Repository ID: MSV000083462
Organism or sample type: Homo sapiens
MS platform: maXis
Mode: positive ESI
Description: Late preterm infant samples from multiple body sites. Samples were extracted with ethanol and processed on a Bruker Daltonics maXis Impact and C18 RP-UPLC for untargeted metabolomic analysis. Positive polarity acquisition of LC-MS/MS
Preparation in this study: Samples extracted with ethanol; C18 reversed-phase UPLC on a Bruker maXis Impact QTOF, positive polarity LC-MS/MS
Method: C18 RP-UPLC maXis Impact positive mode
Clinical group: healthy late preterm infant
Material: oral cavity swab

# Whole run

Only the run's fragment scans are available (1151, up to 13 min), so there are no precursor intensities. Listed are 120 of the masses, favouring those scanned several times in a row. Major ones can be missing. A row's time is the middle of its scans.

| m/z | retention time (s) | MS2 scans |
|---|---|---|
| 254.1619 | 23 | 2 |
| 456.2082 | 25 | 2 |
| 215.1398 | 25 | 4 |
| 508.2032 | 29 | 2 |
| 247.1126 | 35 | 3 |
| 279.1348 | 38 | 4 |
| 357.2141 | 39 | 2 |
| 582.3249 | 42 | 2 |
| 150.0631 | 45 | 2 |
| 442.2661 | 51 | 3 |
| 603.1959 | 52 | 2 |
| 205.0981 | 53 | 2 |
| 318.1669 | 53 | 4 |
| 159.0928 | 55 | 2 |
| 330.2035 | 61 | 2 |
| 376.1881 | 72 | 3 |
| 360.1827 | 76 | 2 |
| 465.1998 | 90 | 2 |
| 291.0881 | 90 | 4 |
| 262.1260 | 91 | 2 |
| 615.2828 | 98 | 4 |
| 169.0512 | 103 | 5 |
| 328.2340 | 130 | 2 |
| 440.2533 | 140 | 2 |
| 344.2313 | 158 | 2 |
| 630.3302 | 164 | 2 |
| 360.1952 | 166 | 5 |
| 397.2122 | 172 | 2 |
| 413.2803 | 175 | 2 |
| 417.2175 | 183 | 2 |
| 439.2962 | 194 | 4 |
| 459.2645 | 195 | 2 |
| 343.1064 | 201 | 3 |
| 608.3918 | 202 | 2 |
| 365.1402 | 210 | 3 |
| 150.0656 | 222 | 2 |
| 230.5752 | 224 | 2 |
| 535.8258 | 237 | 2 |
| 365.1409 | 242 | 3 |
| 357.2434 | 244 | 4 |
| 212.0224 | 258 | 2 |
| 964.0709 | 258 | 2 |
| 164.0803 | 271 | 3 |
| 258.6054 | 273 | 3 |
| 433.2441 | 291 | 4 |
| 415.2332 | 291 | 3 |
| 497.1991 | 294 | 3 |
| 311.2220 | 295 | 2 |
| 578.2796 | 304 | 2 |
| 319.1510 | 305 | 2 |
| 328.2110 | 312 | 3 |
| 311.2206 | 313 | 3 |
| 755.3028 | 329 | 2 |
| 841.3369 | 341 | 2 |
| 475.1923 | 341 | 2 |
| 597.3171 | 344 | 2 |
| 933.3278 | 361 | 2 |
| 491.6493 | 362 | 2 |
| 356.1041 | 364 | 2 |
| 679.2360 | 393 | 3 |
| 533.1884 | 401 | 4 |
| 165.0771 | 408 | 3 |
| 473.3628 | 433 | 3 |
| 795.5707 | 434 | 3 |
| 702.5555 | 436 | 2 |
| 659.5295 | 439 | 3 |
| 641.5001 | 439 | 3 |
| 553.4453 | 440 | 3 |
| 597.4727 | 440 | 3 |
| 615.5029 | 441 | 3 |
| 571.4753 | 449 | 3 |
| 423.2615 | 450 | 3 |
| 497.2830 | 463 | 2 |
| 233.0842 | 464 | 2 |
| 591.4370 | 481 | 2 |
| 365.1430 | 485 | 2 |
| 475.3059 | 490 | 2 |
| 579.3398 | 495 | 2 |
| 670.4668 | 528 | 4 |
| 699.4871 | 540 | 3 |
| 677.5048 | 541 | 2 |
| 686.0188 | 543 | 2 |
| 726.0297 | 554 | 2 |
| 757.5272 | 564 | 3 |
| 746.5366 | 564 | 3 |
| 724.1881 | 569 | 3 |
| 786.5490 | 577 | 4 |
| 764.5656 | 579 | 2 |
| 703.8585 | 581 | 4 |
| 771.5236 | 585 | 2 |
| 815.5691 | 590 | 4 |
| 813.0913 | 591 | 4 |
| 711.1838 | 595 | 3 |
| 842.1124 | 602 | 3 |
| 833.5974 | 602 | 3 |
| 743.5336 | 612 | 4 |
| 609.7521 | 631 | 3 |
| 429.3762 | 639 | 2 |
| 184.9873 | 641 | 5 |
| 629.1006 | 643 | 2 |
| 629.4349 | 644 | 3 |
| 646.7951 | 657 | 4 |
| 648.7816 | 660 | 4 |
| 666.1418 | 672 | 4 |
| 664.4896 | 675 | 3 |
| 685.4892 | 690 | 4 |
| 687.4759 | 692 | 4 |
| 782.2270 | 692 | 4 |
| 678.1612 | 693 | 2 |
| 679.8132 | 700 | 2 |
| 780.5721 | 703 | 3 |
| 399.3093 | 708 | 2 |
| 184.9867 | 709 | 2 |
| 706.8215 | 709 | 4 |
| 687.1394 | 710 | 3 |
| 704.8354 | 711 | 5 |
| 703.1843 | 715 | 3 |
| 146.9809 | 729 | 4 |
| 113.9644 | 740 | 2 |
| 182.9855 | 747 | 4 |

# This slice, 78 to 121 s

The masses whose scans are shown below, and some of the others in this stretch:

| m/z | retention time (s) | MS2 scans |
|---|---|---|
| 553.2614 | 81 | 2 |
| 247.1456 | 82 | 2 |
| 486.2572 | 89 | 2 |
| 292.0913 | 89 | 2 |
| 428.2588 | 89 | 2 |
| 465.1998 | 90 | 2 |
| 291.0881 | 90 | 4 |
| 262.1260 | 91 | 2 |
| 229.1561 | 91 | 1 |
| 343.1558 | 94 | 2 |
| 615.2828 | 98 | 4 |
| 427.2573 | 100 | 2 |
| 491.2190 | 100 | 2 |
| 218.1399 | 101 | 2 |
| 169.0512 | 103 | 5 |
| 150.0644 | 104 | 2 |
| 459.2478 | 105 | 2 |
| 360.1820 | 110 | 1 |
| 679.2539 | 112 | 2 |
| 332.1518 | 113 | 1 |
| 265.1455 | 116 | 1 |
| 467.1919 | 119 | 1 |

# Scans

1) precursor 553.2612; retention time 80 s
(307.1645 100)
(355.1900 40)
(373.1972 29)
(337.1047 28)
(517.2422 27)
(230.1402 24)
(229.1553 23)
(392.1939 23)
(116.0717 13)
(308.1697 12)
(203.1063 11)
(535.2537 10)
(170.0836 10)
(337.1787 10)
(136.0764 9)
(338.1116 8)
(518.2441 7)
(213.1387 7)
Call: Best ion formula, uncertain: C23H41N2O13+.
Annotated peaks: 535.2537 C23H39N2O12+ | 517.2422 C23H37N2O11+ | 392.1939 C17H30NO9+ | 373.1972 C17H29N2O7+ | 338.1116 C12H20NO10+ | 230.1402 C11H20NO4+ | 229.1553 C11H21N2O3+ | 213.1387 C14H17N2+ | 203.1063 C13H15O2+ | 170.0836 C8H12NO3+ | 136.0764 C8H10NO+ | 116.0717 C5H10NO2+

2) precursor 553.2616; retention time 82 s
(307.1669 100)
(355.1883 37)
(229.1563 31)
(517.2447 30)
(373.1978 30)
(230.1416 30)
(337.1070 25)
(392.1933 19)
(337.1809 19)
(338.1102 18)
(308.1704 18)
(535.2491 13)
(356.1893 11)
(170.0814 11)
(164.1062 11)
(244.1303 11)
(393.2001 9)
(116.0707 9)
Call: Best ion formula, uncertain: C23H41N2O13+.
Annotated peaks: 535.2491 C23H39N2O12+ | 517.2447 C23H37N2O11+ | 392.1933 C17H30NO9+ | 373.1978 C17H29N2O7+ | 355.1883 C17H27N2O6+ | 338.1102 C12H20NO10+ | 230.1416 C11H20NO4+ | 229.1563 C11H21N2O3+ | 170.0814 C8H12NO3+ | 116.0707 C5H10NO2+

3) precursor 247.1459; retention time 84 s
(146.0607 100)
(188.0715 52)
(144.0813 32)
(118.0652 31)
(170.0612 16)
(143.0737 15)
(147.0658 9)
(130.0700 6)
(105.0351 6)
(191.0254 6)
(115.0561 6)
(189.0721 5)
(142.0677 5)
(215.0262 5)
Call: Ion formula C14H19N2O2+; adduct and structure open. Class: Carboxylic acids and derivatives.
Annotated peaks: 188.0715 C11H10NO2+ | 170.0612 C11H8NO+ | 146.0607 C9H8NO+ | 144.0813 C10H10N+ | 142.0677 C10H8N+ | 118.0652 C8H8N+ | 115.0561 C9H7+ | 105.0351 C7H5O+

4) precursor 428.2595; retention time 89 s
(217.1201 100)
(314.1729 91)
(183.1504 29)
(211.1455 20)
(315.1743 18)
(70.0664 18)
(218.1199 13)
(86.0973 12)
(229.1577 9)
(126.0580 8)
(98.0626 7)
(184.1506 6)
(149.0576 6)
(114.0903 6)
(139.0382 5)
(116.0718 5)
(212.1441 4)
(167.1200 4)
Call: Low-mass fragments fit 86.0973 C5H12N+, 70.0664 C4H8N+. Commonly read as 70.0664 (proline immonium), though other structures fit. Formula: undetermined. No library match.

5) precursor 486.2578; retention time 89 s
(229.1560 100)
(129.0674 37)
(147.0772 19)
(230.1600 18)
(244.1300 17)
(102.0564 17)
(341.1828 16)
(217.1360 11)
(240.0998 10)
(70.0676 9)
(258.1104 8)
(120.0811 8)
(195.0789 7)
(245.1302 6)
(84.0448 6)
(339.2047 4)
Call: Ion C21H36N5O8+, likely [M+H]+ of C21H35N5O8; structure open.
Annotated peaks: 341.1828 C15H25N4O5+ | 258.1104 C10H16N3O5+ | 245.1302 C14H17N2O2+ | 244.1300 C10H18N3O4+ | 240.0998 C10H14N3O4+ | 229.1560 C11H21N2O3+ | 217.1360 C13H17N2O+ | 195.0789 C9H11N2O3+ | 147.0772 C5H11N2O3+ | 129.0674 C5H9N2O2+ | 120.0811 C8H10N+ | 102.0564 C4H8NO2+ | 84.0448 C4H6NO+

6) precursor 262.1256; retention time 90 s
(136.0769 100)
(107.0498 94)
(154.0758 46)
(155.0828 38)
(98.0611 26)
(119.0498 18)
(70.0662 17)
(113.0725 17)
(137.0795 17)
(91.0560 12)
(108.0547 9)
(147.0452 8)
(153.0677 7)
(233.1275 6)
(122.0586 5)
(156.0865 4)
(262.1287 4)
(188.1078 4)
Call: [M+H]+ of C14H16N2O3; a weak lead is cyclo(tyrosyl-prolyl), O=C1NC(Cc2ccc(O)cc2)C(=O)N2CCCC12 or something close to it. What was isolated is the M+1 isotope of that ion.

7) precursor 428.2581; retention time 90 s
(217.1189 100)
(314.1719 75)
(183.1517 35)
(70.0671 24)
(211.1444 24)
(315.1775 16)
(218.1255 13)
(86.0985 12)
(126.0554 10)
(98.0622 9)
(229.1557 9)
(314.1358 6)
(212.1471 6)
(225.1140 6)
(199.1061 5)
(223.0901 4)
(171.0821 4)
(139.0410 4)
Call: Low-mass fragments fit 98.0622 C5H8NO+, 86.0985 C5H12N+, 70.0671 C4H8N+. Commonly read as 70.0671 (proline immonium), though other structures fit. Tentative formulas, best first: C21H38N3O4S+, score 0.10. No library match.

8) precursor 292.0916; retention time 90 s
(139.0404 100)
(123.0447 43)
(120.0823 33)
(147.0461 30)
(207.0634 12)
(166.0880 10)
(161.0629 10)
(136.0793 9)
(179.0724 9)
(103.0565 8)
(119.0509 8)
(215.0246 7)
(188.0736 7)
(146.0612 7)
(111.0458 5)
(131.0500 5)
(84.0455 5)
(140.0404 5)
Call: Low-mass fragments fit 120.0823 C8H10N+, 84.0455 C4H6NO+. Commonly read as 120.0823 (phenylalanine immonium), though other structures fit. Formula: undetermined. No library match.

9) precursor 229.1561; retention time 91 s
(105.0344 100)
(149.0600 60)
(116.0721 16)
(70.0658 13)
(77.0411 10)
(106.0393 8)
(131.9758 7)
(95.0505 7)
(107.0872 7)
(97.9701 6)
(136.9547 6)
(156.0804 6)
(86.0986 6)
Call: Best ion formula, uncertain: C11H21N2O3+. Class: Carboxylic acids and derivatives.
Annotated peaks: 116.0721 C5H10NO2+ | 107.0872 C8H11+ | 105.0344 C7H5O+ | 95.0505 C6H7O+ | 86.0986 C5H12N+ | 70.0658 C4H8N+

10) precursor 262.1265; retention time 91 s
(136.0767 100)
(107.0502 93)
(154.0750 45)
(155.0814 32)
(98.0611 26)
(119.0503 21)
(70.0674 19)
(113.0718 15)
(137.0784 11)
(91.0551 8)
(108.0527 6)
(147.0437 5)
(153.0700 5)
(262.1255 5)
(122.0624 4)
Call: [M+H]+ of C14H16N2O3; probably cyclo(tyrosyl-prolyl), O=C1NC(Cc2ccc(O)cc2)C(=O)N2CCCC12 or a near isomer. Class: Carboxylic acids and derivatives. What was isolated is the M+1 isotope of that ion.

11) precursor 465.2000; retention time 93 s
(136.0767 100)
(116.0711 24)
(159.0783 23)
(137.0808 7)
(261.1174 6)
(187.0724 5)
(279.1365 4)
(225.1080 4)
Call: Ion C21H29N4O8+, likely [M+H]+ of C21H28N4O8; structure open.
Annotated peaks: 279.1365 C14H19N2O4+ | 225.1080 C7H17N2O6+ | 187.0724 C7H11N2O4+ | 159.0783 C6H11N2O3+ | 136.0767 C8H10NO+ | 116.0711 C5H10NO2+

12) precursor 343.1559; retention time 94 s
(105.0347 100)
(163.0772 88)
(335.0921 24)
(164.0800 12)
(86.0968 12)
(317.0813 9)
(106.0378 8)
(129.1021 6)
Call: Low-mass fragments fit 86.0968 C5H12N+. Formula: undetermined. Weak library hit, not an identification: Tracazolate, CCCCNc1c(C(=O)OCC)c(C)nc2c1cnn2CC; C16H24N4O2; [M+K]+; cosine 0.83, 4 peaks.

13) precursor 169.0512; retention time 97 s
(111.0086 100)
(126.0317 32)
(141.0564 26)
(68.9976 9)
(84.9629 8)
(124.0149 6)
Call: Tentatively 2,6-Dimethoxyquinone, COC1=CC(=O)C=C(OC)C1=O (C8H8O4, [M+H]+). Class: Organooxygen compounds.
Possible structures for C8H8O4 [M+H]+ (probability): 2,6-Dimethoxyquinone, COC1=CC(=O)C=C(OC)C1=O 0.60 | 2,5-Dimethoxy-1,4-benzoquinone, COC1=CC(=O)C(OC)=CC1=O 0.14 | 4,5-dimethoxycyclohexa-3,5-diene-1,2-dione, COC1=CC(=O)C(=O)C=C1OC 0.05 | 3,5-dimethoxycyclohexa-3,5-diene-1,2-dione, COC1=CC(=O)C(=O)C(OC)=C1 0.04 | not listed 0.17
Annotated peaks: 141.0564 C7H9O3+ | 111.0086 C5H3O3+ | 68.9976 C3HO2+

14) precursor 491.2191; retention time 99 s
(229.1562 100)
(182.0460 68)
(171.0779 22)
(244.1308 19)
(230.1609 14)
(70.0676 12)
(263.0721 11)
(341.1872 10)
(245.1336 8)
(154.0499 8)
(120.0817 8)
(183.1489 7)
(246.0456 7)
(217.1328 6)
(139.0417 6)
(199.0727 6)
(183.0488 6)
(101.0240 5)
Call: Ion C20H35N4O8S+, likely [M+H]+ of C20H34N4O8S; structure open. Class: Polypeptides.
Annotated peaks: 246.0456 C9H12NO5S+ | 244.1308 C10H18N3O4+ | 229.1562 C11H21N2O3+ | 199.0727 C8H11N2O4+ | 183.1489 C10H19N2O+ | 182.0460 C8H8NO4+ | 171.0779 C7H11N2O3+ | 154.0499 C7H8NO3+ | 120.0817 C8H10N+ | 101.0240 C4H5O3+

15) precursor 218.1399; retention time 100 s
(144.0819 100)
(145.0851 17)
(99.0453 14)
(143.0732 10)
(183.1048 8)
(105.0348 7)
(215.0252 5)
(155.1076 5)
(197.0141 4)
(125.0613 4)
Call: Ion formula C10H20NO4+; adduct and structure open.

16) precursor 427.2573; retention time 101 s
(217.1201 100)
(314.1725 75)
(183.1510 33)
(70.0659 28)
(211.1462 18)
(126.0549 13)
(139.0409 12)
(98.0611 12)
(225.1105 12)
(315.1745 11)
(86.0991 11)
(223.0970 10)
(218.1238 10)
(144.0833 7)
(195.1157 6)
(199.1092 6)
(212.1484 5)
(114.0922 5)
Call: Ion C20H35N4O6+, likely [M+H]+ of C20H34N4O6; structure open. Class: Polypeptides.
Possible structures for C20H34N4O6 [M+H]+ (probability): CCC(C)C(N)C(=O)N1CCCC1C(=O)N1CCCC1C(=O)NC(C(=O)O)C(C)O (in silico) 0.12 | CC(C)CC(N)C(=O)N1CCCC1C(=O)N1CCCC1C(=O)NC(C(=O)O)C(C)O (in silico) 0.06 | not listed 0.82
Annotated peaks: 314.1725 C14H24N3O5+ | 225.1105 C7H17N2O6+ | 223.0970 C12H15O4+ | 217.1201 C9H17N2O4+ | 211.1462 C11H19N2O2+ | 199.1092 C9H15N2O3+ | 195.1157 C10H15N2O2+ | 183.1510 C10H19N2O+ | 144.0833 C10H10N+ | 139.0409 C7H7O3+ | 126.0549 C6H8NO2+ | 114.0922 C6H12NO+ | 98.0611 C5H8NO+ | 70.0659 C4H8N+

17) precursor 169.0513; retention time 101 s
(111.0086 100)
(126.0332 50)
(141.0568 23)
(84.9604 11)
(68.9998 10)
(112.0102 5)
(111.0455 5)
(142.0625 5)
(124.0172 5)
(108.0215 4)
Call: Tentatively 2,6-Dimethoxyquinone, COC1=CC(=O)C=C(OC)C1=O (C8H8O4, [M+H]+). Class: Organooxygen compounds.
Possible structures for C8H8O4 [M+H]+ (probability): 2,6-Dimethoxyquinone, COC1=CC(=O)C=C(OC)C1=O 0.60 | 2,5-Dimethoxy-1,4-benzoquinone, COC1=CC(=O)C(OC)=CC1=O 0.14 | 4,5-dimethoxycyclohexa-3,5-diene-1,2-dione, COC1=CC(=O)C(=O)C=C1OC 0.05 | 3,5-dimethoxycyclohexa-3,5-diene-1,2-dione, COC1=CC(=O)C(=O)C(OC)=C1 0.04 | not listed 0.17
Annotated peaks: 141.0568 C7H9O3+ | 111.0455 C6H7O2+ | 111.0086 C5H3O3+

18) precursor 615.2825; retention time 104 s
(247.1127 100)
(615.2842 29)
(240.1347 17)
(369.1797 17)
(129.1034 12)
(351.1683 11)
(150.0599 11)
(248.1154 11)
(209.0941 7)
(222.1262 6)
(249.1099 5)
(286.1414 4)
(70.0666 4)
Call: Ion C26H43N6O9S+, likely [M+H]+ of C26H42N6O9S; structure open.
Possible structures for C26H42N6O9S [M+H]+ (probability): CSCCC(NC(=O)C1CCCN1C(=O)C(CCC(=O)O)NC(=O)C(CCCCN)NC(=O)C1CCC(=O)N1)C(=O)O (in silico) 0.23 | not listed 0.77
Annotated peaks: 615.2842 precursor | 240.1347 C11H18N3O3+ | 222.1262 C11H16N3O2+ | 209.0941 C10H13N2O3+ | 150.0599 C5H12NO2S+ | 129.1034 C6H13N2O+ | 70.0666 C4H8N+

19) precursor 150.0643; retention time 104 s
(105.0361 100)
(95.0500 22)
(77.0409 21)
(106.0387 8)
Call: Ion formula C9H9O2+; adduct and structure open. What was isolated is the M+1 isotope of that ion.

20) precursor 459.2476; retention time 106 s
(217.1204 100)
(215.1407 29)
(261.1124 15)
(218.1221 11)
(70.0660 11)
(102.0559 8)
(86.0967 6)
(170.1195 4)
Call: Best ion formula, uncertain: C20H35N4O8+.
Annotated peaks: 261.1124 C10H17N2O6+ | 217.1204 C9H17N2O4+ | 215.1407 C10H19N2O3+ | 170.1195 C9H16NO2+ | 102.0559 C4H8NO2+ | 86.0967 C5H12N+ | 70.0660 C4H8N+

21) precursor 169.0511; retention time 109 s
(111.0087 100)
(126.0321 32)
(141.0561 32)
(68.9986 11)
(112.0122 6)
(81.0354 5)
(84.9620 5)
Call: Tentatively 2,6-Dimethoxyquinone, COC1=CC(=O)C=C(OC)C1=O (C8H8O4, [M+H]+).
Possible structures for C8H8O4 [M+H]+ (probability): 2,6-Dimethoxyquinone, COC1=CC(=O)C=C(OC)C1=O 0.60 | 2,5-Dimethoxy-1,4-benzoquinone, COC1=CC(=O)C(OC)=CC1=O 0.14 | 4,5-dimethoxycyclohexa-3,5-diene-1,2-dione, COC1=CC(=O)C(=O)C=C1OC 0.05 | 3,5-dimethoxycyclohexa-3,5-diene-1,2-dione, COC1=CC(=O)C(=O)C(OC)=C1 0.04 | not listed 0.17
Annotated peaks: 141.0561 C7H9O3+ | 111.0087 C5H3O3+ | 81.0354 C5H5O+ | 68.9986 C3HO2+

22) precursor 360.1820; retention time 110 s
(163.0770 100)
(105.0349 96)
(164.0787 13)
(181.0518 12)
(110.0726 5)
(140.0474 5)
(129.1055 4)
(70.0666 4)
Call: Tentatively Di(propylene glycol) dibenzoate, CC(COCC(C)OC(=O)c1ccccc1)OC(=O)c1ccccc1 (C20H22O5, [M+NH4]+). Class: Benzene and substituted derivatives.
Possible structures for C20H22O5 [M+NH4]+ (probability): Di(propylene glycol) dibenzoate, CC(COCC(C)OC(=O)c1ccccc1)OC(=O)c1ccccc1 0.62 | 2-(2-benzoyloxypropoxy)propyl benzoate, CC(COC(=O)c1ccccc1)OCC(C)OC(=O)c1ccccc1 0.14 | 2-(1-benzoyloxypropan-2-yloxy)propyl benzoate, CC(COC(=O)c1ccccc1)OC(C)COC(=O)c1ccccc1 0.06 | 3-(3-benzoyloxypropoxy)propyl benzoate, O=C(OCCCOCCCOC(=O)c1ccccc1)c1ccccc1 0.04 | not listed 0.14
Annotated peaks: 181.0518 C9H9O4+ | 163.0770 C10H11O2+ | 105.0349 C7H5O+

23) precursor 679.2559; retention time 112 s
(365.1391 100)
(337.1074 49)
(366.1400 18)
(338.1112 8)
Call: Tentative formulas, best first: C40H39O10+, score 0.20. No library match.

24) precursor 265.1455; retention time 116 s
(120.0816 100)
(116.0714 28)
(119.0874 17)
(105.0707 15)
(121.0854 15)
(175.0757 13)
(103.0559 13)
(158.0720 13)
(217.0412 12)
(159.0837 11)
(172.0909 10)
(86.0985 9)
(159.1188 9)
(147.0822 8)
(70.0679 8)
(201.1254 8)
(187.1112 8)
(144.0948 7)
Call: Precursor loses C6H10O4 to 119.0874. Low-mass fragments fit 116.0714 C5H10NO2+, 86.0985 C5H12N+. Formula: undetermined. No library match.

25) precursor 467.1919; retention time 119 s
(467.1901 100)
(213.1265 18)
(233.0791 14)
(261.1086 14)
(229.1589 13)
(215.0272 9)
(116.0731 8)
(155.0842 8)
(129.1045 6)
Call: Best ion formula, uncertain: C21H32NaO10+. This scan alone may not settle the call.
Annotated peaks: 467.1901 precursor | 233.0791 C11H14NaO4+ | 213.1265 C13H18NaO+

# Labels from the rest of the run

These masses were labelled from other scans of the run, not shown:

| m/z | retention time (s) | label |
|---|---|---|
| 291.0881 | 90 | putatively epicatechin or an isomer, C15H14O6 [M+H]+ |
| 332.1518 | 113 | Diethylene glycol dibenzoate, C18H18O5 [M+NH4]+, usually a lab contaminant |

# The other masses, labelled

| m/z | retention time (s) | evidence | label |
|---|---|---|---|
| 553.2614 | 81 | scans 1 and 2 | tentatively C23H41N2O13+ |
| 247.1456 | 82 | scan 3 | C14H19N2O2+ |
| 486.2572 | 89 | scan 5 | probably C21H35N5O8 [M+H]+ |
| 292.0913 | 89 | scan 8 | unassigned |
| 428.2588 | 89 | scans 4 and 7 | unassigned |
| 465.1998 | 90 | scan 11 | probably C21H28N4O8 [M+H]+ |
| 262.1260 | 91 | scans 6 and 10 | perhaps an isotope peak of C14H17N2O3+ |
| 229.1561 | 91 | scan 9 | tentatively C11H21N2O3+ |
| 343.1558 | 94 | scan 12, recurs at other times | unassigned (perhaps background, or a peak's tail) |
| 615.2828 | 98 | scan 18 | probably C26H42N6O9S [M+H]+ |
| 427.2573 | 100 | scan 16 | probably C20H34N4O6 [M+H]+ |
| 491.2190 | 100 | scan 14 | probably C20H34N4O8S [M+H]+ |
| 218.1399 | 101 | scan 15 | probably C10H20NO4+ |
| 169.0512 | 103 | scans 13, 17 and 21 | tentatively 2,6-Dimethoxyquinone, C8H8O4 [M+H]+ |
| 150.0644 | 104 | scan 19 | perhaps an isotope peak of C9H9O2+ |
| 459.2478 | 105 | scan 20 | tentatively C20H35N4O8+ |
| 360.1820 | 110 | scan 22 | tentatively Di(propylene glycol) dibenzoate, C20H22O5 [M+NH4]+, usually a lab contaminant |
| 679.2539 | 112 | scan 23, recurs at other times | unassigned (perhaps background, or a peak's tail) |
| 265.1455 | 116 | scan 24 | unassigned |
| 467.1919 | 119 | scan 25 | tentatively C21H32NaO10+ |